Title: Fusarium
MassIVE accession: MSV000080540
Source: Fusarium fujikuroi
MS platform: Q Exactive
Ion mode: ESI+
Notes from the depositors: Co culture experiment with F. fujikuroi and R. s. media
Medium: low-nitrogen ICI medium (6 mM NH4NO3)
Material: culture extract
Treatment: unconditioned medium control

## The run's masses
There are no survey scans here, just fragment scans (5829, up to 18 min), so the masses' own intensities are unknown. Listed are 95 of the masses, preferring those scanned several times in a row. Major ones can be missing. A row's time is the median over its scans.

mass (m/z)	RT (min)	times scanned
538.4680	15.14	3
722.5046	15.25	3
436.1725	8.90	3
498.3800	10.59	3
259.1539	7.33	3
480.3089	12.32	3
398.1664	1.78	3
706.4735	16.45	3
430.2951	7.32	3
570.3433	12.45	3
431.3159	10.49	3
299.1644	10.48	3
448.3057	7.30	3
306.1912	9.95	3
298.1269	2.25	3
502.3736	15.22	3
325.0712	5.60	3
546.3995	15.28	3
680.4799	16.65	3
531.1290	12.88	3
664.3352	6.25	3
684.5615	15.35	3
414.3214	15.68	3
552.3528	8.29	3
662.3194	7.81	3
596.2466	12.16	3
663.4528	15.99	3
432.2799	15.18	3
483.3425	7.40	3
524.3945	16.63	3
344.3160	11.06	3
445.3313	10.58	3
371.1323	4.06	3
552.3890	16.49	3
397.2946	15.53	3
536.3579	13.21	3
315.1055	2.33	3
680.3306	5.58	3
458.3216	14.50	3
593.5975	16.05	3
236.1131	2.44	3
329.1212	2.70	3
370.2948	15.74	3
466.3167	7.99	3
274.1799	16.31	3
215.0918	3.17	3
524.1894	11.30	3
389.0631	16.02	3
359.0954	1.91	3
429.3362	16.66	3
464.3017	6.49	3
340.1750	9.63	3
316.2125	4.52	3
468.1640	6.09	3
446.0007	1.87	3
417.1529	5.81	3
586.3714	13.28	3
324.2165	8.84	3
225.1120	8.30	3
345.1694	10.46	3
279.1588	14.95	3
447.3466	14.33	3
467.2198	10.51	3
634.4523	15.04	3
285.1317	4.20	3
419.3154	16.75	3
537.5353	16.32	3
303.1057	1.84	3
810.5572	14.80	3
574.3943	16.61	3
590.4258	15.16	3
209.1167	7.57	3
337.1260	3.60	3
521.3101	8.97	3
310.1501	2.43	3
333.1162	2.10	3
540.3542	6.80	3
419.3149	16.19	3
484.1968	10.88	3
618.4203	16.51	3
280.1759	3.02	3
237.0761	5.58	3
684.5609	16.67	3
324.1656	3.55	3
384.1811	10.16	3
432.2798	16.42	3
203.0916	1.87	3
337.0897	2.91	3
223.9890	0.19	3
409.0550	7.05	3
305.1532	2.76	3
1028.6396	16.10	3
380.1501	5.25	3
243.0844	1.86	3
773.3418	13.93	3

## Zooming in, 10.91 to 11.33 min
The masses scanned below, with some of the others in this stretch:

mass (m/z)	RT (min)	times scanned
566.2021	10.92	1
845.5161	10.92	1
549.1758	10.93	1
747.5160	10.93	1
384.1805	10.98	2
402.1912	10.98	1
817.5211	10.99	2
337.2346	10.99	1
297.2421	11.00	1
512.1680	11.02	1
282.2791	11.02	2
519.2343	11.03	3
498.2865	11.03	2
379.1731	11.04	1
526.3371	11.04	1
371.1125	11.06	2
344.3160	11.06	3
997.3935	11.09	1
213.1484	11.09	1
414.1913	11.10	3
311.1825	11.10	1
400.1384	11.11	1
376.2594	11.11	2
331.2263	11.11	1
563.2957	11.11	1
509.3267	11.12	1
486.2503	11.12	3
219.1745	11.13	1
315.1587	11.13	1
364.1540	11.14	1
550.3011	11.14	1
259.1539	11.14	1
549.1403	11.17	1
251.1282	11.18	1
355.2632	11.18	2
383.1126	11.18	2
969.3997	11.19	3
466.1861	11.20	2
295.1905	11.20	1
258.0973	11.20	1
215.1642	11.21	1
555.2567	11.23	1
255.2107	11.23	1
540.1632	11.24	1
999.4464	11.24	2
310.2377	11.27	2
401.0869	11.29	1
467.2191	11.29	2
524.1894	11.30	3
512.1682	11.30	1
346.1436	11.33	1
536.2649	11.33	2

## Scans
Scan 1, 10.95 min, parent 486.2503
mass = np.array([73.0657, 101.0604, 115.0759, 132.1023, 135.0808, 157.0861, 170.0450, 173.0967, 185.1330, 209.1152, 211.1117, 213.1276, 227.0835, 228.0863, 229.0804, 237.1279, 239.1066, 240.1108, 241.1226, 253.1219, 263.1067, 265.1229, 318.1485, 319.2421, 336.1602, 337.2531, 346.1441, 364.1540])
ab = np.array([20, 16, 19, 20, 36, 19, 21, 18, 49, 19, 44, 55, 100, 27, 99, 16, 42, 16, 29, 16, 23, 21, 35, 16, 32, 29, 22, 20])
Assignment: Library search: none. No confident formula. Small ions: 135.0808 C9H11O+, 132.1023 C6H14NO2+, 115.0759 C6H11O2+, 101.0604 C5H9O2+, 73.0657 C4H9O+.

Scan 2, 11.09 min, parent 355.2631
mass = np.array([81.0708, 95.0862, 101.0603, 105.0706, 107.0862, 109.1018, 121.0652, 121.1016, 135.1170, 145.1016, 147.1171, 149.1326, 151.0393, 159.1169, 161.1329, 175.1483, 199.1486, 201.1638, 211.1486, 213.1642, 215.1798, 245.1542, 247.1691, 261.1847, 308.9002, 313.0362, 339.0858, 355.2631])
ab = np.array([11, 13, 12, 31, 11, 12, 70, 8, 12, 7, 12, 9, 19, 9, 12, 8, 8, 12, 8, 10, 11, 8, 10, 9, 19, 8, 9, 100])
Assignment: Ion formula C24H35O2+; adduct and structure open.
Annotated peaks:
355.2631 = C24H35O2+ (precursor)
261.1847 = C17H25O2+ loss of C7H10
247.1691 = C16H23O2+ loss of C8H12
245.1542 = C16H21O2+ loss of C8H14
215.1798 = C16H23+ loss of C8H12O2
213.1642 = C16H21+ loss of C8H14O2
211.1486 = C16H19+ loss of C8H16O2
201.1638 = C15H21+ loss of C9H14O2
199.1486 = C15H19+ loss of C9H16O2
175.1483 = C13H19+ loss of C11H16O2
161.1329 = C12H17+ loss of C12H18O2
159.1169 = C12H15+ loss of C12H20O2
149.1326 = C11H17+
147.1171 = C11H15+
145.1016 = C11H13+
135.1170 = C10H15+
121.1016 = C9H13+
121.0652 = C8H9O+
109.1018 = C8H13+
107.0862 = C8H11+
105.0706 = C8H9+
101.0603 = C5H9O2+
95.0862 = C7H11+
81.0708 = C6H9+

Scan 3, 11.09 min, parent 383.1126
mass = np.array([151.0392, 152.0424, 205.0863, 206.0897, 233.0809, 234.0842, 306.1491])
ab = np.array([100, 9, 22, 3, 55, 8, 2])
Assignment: Ion C21H19O7+, likely [M+H]+ of C21H18O7; structure open.
Ranked candidates:
mitorubrin, CC=CC1=CC2=CC(=O)C(C)(OC(=O)c3c(C)cc(O)cc3O)C(=O)C2=CO1 as [M+H]+, p=0.32
Talaraculone F, Cc1cc(O)cc(O)c1C(=O)OC1C2=COC(C=CCO)=CC2=CC(=O)C1(C)O as [M+H-H2O]+, p=0.06
Purpurquinone C, CC=CC1=CC2=CC(=O)C(C)(OC(=O)c3c(C)cc(O)cc3O)C(=O)C2(O)CO1 as [M+H-H2O]+, p=0.05
other, p=0.57
Annotated peaks:
233.0809 = C13H13O4+ loss of C8H6O3
205.0863 = C12H13O3+ loss of C9H6O4
151.0392 = C8H7O3+

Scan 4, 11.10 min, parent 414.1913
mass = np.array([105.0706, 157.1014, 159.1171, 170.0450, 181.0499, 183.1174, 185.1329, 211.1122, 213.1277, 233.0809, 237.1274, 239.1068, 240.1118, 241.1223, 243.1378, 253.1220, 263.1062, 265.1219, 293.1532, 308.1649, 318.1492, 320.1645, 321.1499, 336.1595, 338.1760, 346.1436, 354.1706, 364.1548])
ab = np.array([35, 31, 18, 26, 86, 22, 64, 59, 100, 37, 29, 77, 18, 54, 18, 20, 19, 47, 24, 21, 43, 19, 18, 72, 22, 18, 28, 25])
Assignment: Ion C23H28NO6+, likely [M+H]+ of C23H27NO6; structure open.
Annotated peaks:
364.1548 = C22H22NO4+
354.1706 = C21H24NO4+ loss of C2H4O2
346.1436 = C22H20NO3+
338.1760 = C21H24NO3+ loss of C2H4O3
336.1595 = C21H22NO3+ loss of C2H6O3
321.1499 = C21H21O3+ loss of C2H7NO3
320.1645 = C21H22NO2+ loss of C2H6O4
318.1492 = C21H20NO2+
308.1649 = C20H22NO2+ loss of C3H6O4
293.1532 = C20H21O2+ loss of C3H7NO4
265.1219 = C18H17O2+ loss of C5H11NO4
263.1062 = C18H15O2+ loss of C5H13NO4
253.1220 = C17H17O2+ loss of C6H11NO4
243.1378 = C16H19O2+ loss of C7H9NO4
241.1223 = C16H17O2+ loss of C7H11NO4
239.1068 = C16H15O2+ loss of C7H13NO4
237.1274 = C17H17O+ loss of C6H11NO5
233.0809 = C13H13O4+ loss of C10H15NO2
213.1277 = C15H17O+
211.1122 = C15H15O+
185.1329 = C14H17+
183.1174 = C14H15+
181.0499 = C9H9O4+
170.0450 = C7H8NO4+
159.1171 = C12H15+
157.1014 = C12H13+
105.0706 = C8H9+

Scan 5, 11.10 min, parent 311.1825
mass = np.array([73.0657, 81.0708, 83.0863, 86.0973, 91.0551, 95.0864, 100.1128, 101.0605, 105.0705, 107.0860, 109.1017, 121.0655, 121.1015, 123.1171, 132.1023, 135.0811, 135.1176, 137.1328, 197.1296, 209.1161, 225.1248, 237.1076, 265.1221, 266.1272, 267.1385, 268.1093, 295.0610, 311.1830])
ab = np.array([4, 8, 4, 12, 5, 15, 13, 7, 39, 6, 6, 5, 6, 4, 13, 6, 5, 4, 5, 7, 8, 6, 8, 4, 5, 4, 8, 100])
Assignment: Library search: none. No confident formula. Small ions: 137.1328 C10H17+, 135.1176 C10H15+, 132.1023 C6H14NO2+, 123.1171 C9H15+, 121.1015 C9H13+, 109.1017 C8H13+, 107.0860 C8H11+, 105.0705 C8H9+, 101.0605 C5H9O2+, 100.1128 C6H14N+, 95.0864 C7H11+, 91.0551 C7H7+, 86.0973 C5H12N+, 83.0863 C6H11+, 81.0708 C6H9+, 73.0657 C4H9O+.

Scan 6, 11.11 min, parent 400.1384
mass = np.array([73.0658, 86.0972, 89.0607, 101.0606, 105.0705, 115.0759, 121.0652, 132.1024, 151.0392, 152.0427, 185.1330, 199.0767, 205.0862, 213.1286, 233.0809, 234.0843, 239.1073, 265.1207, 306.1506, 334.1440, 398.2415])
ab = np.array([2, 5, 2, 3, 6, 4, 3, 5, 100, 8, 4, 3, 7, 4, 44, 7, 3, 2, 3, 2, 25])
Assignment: Elutes with scan 3, and together they fit one molecule, C21H18O7, as [M+H]+ there and [M+NH4]+ here. So this ion is probably C21H22NO7+.
Ranked candidates for C21H18O7 [M+NH4]+:
mitorubrin, CC=CC1=CC2=CC(=O)C(C)(OC(=O)c3c(C)cc(O)cc3O)C(=O)C2=CO1, p=0.36
other, p=0.64
Annotated peaks:
233.0809 = C13H13O4+ loss of C8H9NO3
213.1286 = C15H17O+ loss of C6H5NO6
205.0862 = C12H13O3+ loss of C9H9NO4
185.1330 = C14H17+
151.0392 = C8H7O3+
115.0759 = C6H11O2+
105.0705 = C8H9+

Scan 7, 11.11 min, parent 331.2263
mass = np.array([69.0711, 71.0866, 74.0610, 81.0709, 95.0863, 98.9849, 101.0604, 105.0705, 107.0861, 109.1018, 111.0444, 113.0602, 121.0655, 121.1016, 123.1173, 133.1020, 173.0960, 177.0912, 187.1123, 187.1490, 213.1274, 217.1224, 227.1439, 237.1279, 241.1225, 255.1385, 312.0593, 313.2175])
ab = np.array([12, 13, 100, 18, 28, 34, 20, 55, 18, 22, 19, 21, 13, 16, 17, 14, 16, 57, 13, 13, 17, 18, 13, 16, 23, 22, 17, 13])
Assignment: Ion formula C21H31O3+; adduct and structure open.
Ranked candidates:
Bezisterim, C#CC1(O)CCC2C3C(O)C=C4CC(O)CCC4(C)C3CCC21C as [M+H]+, p=0.24
ACTG-toxin A, CC(C)=CCCC(C)C1=CCC(C)(O)C1CC1=C(O)C(O)CCC1=O as [M+H-H2O]+, p=0.04
COC(=O)C1(C)CCCC2(C)C1CCC1(C)c3cocc3CCC12 as [M+H]+, p=0.04
other, p=0.68
Annotated peaks:
313.2175 = C21H29O2+ loss of H2O
227.1439 = C16H19O+ loss of C5H12O2
217.1224 = C14H17O2+ loss of C7H14O
213.1274 = C15H17O+ loss of C6H14O2
187.1490 = C14H19+ loss of C7H12O3
187.1123 = C13H15O+ loss of C8H16O2
177.0912 = C11H13O2+ loss of C10H18O
173.0960 = C12H13O+ loss of C9H18O2
133.1020 = C10H13+ loss of C11H18O3
123.1173 = C9H15+
121.1016 = C9H13+
121.0655 = C8H9O+
113.0602 = C6H9O2+
111.0444 = C6H7O2+
109.1018 = C8H13+
107.0861 = C8H11+
105.0705 = C8H9+
101.0604 = C5H9O2+
95.0863 = C7H11+
81.0709 = C6H9+
71.0866 = C5H11+
69.0711 = C5H9+

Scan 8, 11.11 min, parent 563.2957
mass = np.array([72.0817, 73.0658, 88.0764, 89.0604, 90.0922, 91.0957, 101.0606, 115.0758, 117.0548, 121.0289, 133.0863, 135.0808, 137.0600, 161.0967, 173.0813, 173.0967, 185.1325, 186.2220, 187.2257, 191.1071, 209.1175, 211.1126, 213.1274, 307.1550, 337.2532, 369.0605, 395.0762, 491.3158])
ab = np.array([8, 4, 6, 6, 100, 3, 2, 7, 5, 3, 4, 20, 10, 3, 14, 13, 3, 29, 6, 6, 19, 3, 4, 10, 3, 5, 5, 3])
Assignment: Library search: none. Tentative formulas, best first: C29H43N2O9+ 0.23. Small ions: 135.0808 C9H11O+, 117.0548 C5H9O3+, 115.0758 C6H11O2+, 90.0922 C4H12NO+, 89.0604 C4H9O2+, 88.0764 C4H10NO+, 72.0817 C4H10N+.

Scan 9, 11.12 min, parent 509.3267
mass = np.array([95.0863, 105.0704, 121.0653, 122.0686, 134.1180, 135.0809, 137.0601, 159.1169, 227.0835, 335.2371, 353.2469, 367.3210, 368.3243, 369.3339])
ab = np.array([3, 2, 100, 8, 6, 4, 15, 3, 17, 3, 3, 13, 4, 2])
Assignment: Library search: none. No confident formula. Small ions: 134.1180 C6H16NO2+, 121.0653 C8H9O+.

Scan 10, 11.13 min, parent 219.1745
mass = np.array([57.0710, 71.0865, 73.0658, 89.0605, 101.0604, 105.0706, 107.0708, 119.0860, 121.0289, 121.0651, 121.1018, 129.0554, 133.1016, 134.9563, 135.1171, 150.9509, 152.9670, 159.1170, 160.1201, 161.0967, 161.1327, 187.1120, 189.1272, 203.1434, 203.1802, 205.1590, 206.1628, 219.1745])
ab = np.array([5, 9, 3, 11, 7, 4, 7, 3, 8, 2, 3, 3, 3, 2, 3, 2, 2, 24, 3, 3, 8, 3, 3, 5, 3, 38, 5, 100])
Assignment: Ion formula C15H23O+; adduct and structure open. A better scan would help confirm this.
Ranked candidates for C15H24O2 [M+H-H2O]+:
2,6-di-tert-butyl-4-methoxyphenol, COc1cc(C(C)(C)C)c(O)c(C(C)(C)C)c1, p=0.10
3,5-Di-tert-butyl-4-hydroxybenzyl alcohol, CC(C)(C)c1cc(CO)cc(C(C)(C)C)c1O, p=0.09
other, p=0.81
Annotated peaks:
219.1745 = C15H23O+ (precursor)
205.1590 = C14H21O+ loss of CH2
203.1434 = C14H19O+ loss of CH4
189.1272 = C13H17O+ loss of C2H6
161.1327 = C12H17+ loss of C3H6O
161.0967 = C11H13O+ loss of C4H10
159.1170 = C12H15+ loss of C3H8O
135.1171 = C10H15+ loss of C5H8O
133.1016 = C10H13+ loss of C5H10O
121.1018 = C9H13+ loss of C6H10O
121.0651 = C8H9O+ loss of C7H14
119.0860 = C9H11+ loss of C6H12O
105.0706 = C8H9+ loss of C7H14O
73.0658 = C4H9O+ loss of C11H14
71.0865 = C5H11+ loss of C10H12O
57.0710 = C4H9+ loss of C11H14O

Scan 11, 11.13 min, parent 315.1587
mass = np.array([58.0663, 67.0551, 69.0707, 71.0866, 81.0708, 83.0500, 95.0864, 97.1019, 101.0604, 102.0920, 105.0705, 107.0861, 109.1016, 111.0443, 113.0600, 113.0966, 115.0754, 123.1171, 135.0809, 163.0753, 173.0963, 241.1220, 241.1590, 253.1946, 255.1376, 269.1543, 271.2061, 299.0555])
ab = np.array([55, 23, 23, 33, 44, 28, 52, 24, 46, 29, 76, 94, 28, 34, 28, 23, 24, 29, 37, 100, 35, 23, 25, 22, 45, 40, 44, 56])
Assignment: Ion formula C19H23O4+; adduct and structure open.
Annotated peaks:
269.1543 = C18H21O2+ loss of CH2O2
255.1376 = C17H19O2+ loss of C2H4O2
241.1590 = C17H21O+ loss of C2H2O3
241.1220 = C16H17O2+ loss of C3H6O2
173.0963 = C12H13O+ loss of C7H10O3
163.0753 = C10H11O2+ loss of C9H12O2
135.0809 = C9H11O+ loss of C10H12O3
123.1171 = C9H15+ loss of C10H8O4
115.0754 = C6H11O2+
113.0966 = C7H13O+
113.0600 = C6H9O2+
111.0443 = C6H7O2+
109.1016 = C8H13+
107.0861 = C8H11+
105.0705 = C8H9+
101.0604 = C5H9O2+
97.1019 = C7H13+
95.0864 = C7H11+
83.0500 = C5H7O+
81.0708 = C6H9+
71.0866 = C5H11+
69.0707 = C5H9+
67.0551 = C5H7+

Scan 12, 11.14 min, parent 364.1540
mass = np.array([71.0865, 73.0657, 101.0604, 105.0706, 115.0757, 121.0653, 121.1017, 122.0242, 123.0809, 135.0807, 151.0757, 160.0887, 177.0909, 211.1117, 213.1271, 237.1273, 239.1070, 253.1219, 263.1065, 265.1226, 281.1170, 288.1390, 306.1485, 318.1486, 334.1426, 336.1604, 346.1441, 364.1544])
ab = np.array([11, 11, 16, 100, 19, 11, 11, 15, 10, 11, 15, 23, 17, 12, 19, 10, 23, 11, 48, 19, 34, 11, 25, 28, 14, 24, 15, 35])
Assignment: Best ion formula, uncertain: C22H22NO4+.
Annotated peaks:
364.1544 = C22H22NO4+ (precursor)
346.1441 = C22H20NO3+ loss of H2O
336.1604 = C21H22NO3+ loss of CO
318.1486 = C21H20NO2+ loss of CH2O2
306.1485 = C20H20NO2+ loss of C2H2O2
288.1390 = C20H18NO+ loss of C2H4O3
281.1170 = C18H17O3+ loss of C4H5NO
265.1226 = C18H17O2+ loss of C4H5NO2
263.1065 = C18H15O2+ loss of C4H7NO2
253.1219 = C17H17O2+ loss of C5H5NO2
239.1070 = C16H15O2+ loss of C6H7NO2
237.1273 = C17H17O+ loss of C5H5NO3
213.1271 = C15H17O+ loss of C7H5NO3
211.1117 = C15H15O+ loss of C7H7NO3
177.0909 = C11H13O2+ loss of C11H9NO2
160.0887 = C11H12O+•
151.0757 = C9H11O2+
135.0807 = C9H11O+
123.0809 = C8H11O+
122.0242 = C6H4NO2+
121.1017 = C9H13+
121.0653 = C8H9O+
115.0757 = C6H11O2+
105.0706 = C8H9+
101.0604 = C5H9O2+
73.0657 = C4H9O+
71.0865 = C5H11+

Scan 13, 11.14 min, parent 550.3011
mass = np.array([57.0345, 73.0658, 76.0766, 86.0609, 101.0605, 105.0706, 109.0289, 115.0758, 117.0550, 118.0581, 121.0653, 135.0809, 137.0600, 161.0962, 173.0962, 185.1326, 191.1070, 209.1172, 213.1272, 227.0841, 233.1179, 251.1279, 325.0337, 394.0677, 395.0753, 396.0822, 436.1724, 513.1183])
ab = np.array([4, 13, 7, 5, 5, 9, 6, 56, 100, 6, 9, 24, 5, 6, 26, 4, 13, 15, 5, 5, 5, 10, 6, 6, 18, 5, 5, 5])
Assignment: Best ion formula, uncertain: C29H44NO9+.
Annotated peaks:
251.1279 = C14H19O4+
233.1179 = C14H17O3+
213.1272 = C15H17O+
209.1172 = C12H17O3+
191.1070 = C12H15O2+
185.1326 = C14H17+
173.0962 = C12H13O+
161.0962 = C11H13O+
137.0600 = C8H9O2+
135.0809 = C9H11O+
121.0653 = C8H9O+
117.0550 = C5H9O3+
115.0758 = C6H11O2+
109.0289 = C6H5O2+
105.0706 = C8H9+
101.0605 = C5H9O2+
73.0658 = C4H9O+
57.0345 = C3H5O+

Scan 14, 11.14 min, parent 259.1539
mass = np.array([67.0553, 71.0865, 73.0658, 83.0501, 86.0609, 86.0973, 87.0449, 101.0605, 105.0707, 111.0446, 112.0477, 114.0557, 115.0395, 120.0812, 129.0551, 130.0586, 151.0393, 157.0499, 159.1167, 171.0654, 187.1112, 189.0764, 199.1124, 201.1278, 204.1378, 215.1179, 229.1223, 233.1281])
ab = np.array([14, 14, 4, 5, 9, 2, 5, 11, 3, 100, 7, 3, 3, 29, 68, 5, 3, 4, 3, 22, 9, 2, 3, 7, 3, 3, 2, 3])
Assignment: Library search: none. Tentative formulas, best first: C13H23O5+ 0.71. Top candidate: [M+H]+ of C13H22O5. If C13H23O5+: fragment formulas: 171.0654 C8H11O4+, 157.0499 C7H9O4+, 129.0551 C6H9O3+, 111.0446 C6H7O2+, 101.0605 C5H9O2+, 87.0449 C4H7O2+, 83.0501 C5H7O+, 73.0658 C4H9O+, 71.0865 C5H11+, 67.0553 C5H7+.

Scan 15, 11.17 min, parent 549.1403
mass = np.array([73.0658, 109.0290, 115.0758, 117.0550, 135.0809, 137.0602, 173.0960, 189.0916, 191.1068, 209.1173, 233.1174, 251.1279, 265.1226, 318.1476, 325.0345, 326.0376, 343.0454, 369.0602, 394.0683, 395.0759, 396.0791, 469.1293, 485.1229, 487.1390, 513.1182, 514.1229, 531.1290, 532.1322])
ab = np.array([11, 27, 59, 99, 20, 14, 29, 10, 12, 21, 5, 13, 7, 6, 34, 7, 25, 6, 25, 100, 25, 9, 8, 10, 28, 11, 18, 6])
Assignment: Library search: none. Tentative formulas, best first: C29H25O11+ 0.79. Top candidate: [M+H]+ of C29H24O11. If C29H25O11+: assigned product ions: 531.1290 C29H23O10+, 513.1182 C29H21O9+, 487.1390 C28H23O8+, 485.1229 C28H21O8+, 469.1293 C28H21O7+, 395.0759 C21H15O8+, 369.0602 C19H13O8+, 343.0454 C17H11O8+, 325.0345 C17H9O7+, 265.1226 C18H17O2+, 233.1174 C14H17O3+, 191.1068 C12H15O2+, 189.0916 C12H13O2+, 173.0960 C12H13O+, 137.0602 C8H9O2+, 135.0809 C9H11O+, 117.0550 C5H9O3+, 115.0758 C6H11O2+, 109.0290 C6H5O2+, 73.0658 C4H9O+.

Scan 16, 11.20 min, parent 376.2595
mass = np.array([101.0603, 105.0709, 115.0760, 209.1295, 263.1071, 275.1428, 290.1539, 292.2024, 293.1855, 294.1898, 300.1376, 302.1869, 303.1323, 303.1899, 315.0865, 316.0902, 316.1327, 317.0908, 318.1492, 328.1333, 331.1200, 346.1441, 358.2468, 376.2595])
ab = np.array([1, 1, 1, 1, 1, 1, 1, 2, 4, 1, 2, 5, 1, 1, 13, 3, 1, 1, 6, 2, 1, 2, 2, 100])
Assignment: Best ion formula, uncertain: C21H34N3O3+. A better scan would help confirm this.

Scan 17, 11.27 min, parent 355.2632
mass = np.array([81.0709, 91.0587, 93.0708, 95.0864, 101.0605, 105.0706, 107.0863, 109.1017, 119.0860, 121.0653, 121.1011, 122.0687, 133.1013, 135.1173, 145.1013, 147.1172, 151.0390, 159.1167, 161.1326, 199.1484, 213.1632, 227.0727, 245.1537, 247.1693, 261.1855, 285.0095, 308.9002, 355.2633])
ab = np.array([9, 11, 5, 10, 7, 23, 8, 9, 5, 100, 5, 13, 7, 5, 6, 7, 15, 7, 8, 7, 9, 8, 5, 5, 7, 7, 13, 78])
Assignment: Ion formula C24H35O2+; adduct and structure open. Likely class: Steroids and steroid derivatives. May be an in-source fragment.
Annotated peaks:
355.2633 = C24H35O2+ (precursor)
261.1855 = C17H25O2+ loss of C7H10
247.1693 = C16H23O2+ loss of C8H12
245.1537 = C16H21O2+ loss of C8H14
199.1484 = C15H19+ loss of C9H16O2
161.1326 = C12H17+ loss of C12H18O2
159.1167 = C12H15+ loss of C12H20O2
147.1172 = C11H15+
145.1013 = C11H13+
135.1173 = C10H15+
133.1013 = C10H13+
121.1011 = C9H13+
121.0653 = C8H9O+
119.0860 = C9H11+
109.1017 = C8H13+
107.0863 = C8H11+
105.0706 = C8H9+
101.0605 = C5H9O2+
95.0864 = C7H11+
93.0708 = C7H9+
81.0709 = C6H9+

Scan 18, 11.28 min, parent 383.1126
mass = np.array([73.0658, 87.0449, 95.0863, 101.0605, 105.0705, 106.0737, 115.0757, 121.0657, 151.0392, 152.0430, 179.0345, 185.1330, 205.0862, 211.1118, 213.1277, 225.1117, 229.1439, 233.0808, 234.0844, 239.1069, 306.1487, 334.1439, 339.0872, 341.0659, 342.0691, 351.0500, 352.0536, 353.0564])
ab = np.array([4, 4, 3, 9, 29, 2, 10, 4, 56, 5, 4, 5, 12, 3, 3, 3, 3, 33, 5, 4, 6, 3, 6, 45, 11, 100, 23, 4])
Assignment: Best ion formula, uncertain: C21H19O7+.
Ranked candidates for C21H18O7 [M+H]+:
mitorubrin, CC=CC1=CC2=CC(=O)C(C)(OC(=O)c3c(C)cc(O)cc3O)C(=O)C2=CO1, p=0.20
other, p=0.80
Annotated peaks:
341.0659 = C18H13O7+ loss of C3H6
339.0872 = C19H15O6+ loss of C2H4O
233.0808 = C13H13O4+ loss of C8H6O3
205.0862 = C12H13O3+ loss of C9H6O4
179.0345 = C9H7O4+
151.0392 = C8H7O3+
121.0657 = C8H9O+
115.0757 = C6H11O2+
105.0705 = C8H9+
101.0605 = C5H9O2+
87.0449 = C4H7O2+

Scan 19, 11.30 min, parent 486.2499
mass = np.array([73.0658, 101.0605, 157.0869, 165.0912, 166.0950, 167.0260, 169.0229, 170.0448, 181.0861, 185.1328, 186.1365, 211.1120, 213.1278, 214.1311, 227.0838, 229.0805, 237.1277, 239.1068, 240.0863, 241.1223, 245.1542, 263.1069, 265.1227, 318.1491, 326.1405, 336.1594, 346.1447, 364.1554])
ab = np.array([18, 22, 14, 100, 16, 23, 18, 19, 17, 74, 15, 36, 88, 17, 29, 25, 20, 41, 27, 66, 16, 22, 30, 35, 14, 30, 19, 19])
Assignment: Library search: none. No confident formula. Small ions: 157.0869 C8H13O3+, 101.0605 C5H9O2+, 73.0658 C4H9O+.

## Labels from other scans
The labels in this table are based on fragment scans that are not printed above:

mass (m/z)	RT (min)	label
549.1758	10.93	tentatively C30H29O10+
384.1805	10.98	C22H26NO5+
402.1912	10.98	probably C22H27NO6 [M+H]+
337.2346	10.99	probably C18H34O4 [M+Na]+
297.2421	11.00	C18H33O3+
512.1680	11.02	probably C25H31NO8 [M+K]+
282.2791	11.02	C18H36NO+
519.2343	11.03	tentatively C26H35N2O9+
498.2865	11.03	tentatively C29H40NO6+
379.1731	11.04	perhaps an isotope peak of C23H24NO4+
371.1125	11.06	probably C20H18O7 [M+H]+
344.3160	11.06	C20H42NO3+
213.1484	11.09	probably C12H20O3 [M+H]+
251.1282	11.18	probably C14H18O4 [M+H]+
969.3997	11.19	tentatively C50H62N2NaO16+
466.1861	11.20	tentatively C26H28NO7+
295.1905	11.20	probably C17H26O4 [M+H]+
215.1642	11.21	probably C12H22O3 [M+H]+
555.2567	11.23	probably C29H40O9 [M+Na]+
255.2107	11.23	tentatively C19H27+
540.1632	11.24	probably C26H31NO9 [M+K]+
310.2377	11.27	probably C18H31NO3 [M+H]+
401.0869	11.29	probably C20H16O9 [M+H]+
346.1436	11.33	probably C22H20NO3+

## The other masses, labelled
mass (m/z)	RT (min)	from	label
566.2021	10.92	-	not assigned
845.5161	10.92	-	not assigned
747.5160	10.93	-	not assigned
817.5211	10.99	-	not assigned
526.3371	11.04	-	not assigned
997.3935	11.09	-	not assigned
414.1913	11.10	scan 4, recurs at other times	probably C23H27NO6 [M+H]+ (perhaps background, or a peak's tail)
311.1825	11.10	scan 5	not assigned
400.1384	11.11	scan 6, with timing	probably [M+NH4]+ of the molecule that gives 383.1126 (C21H18O7)
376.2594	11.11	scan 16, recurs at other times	tentatively C21H34N3O3+ (perhaps background, or a peak's tail)
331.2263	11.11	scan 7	C21H31O3+
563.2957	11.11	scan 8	not assigned
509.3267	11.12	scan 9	not assigned
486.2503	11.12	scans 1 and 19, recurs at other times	not assigned (perhaps background, or a peak's tail)
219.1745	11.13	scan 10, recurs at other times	probably C15H23O+ (perhaps background, or a peak's tail)
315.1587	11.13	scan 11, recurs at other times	C19H23O4+ (perhaps background, or a peak's tail)
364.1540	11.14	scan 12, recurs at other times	tentatively C22H22NO4+ (perhaps background, or a peak's tail)
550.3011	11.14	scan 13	tentatively C29H44NO9+
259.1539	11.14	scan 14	not assigned
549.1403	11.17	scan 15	not assigned
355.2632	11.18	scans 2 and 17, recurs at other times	C24H35O2+ (perhaps background, or a peak's tail)
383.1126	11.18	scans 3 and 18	probably C21H18O7 [M+H]+
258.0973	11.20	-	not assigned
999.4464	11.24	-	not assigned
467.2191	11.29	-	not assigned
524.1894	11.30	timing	probably [M+Na]+ of the molecule that gives 540.1632 (C26H31NO9)
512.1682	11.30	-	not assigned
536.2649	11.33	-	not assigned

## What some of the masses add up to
- At 11.18 min, 2 masses probably come from one molecule, C21H18O7: 383.1126 [M+H]+ and 400.1384 [M+NH4]+.
- At 11.24 min, 2 masses probably come from one molecule, C26H31NO9: 540.1632 [M+K]+ and 524.1894 [M+Na]+.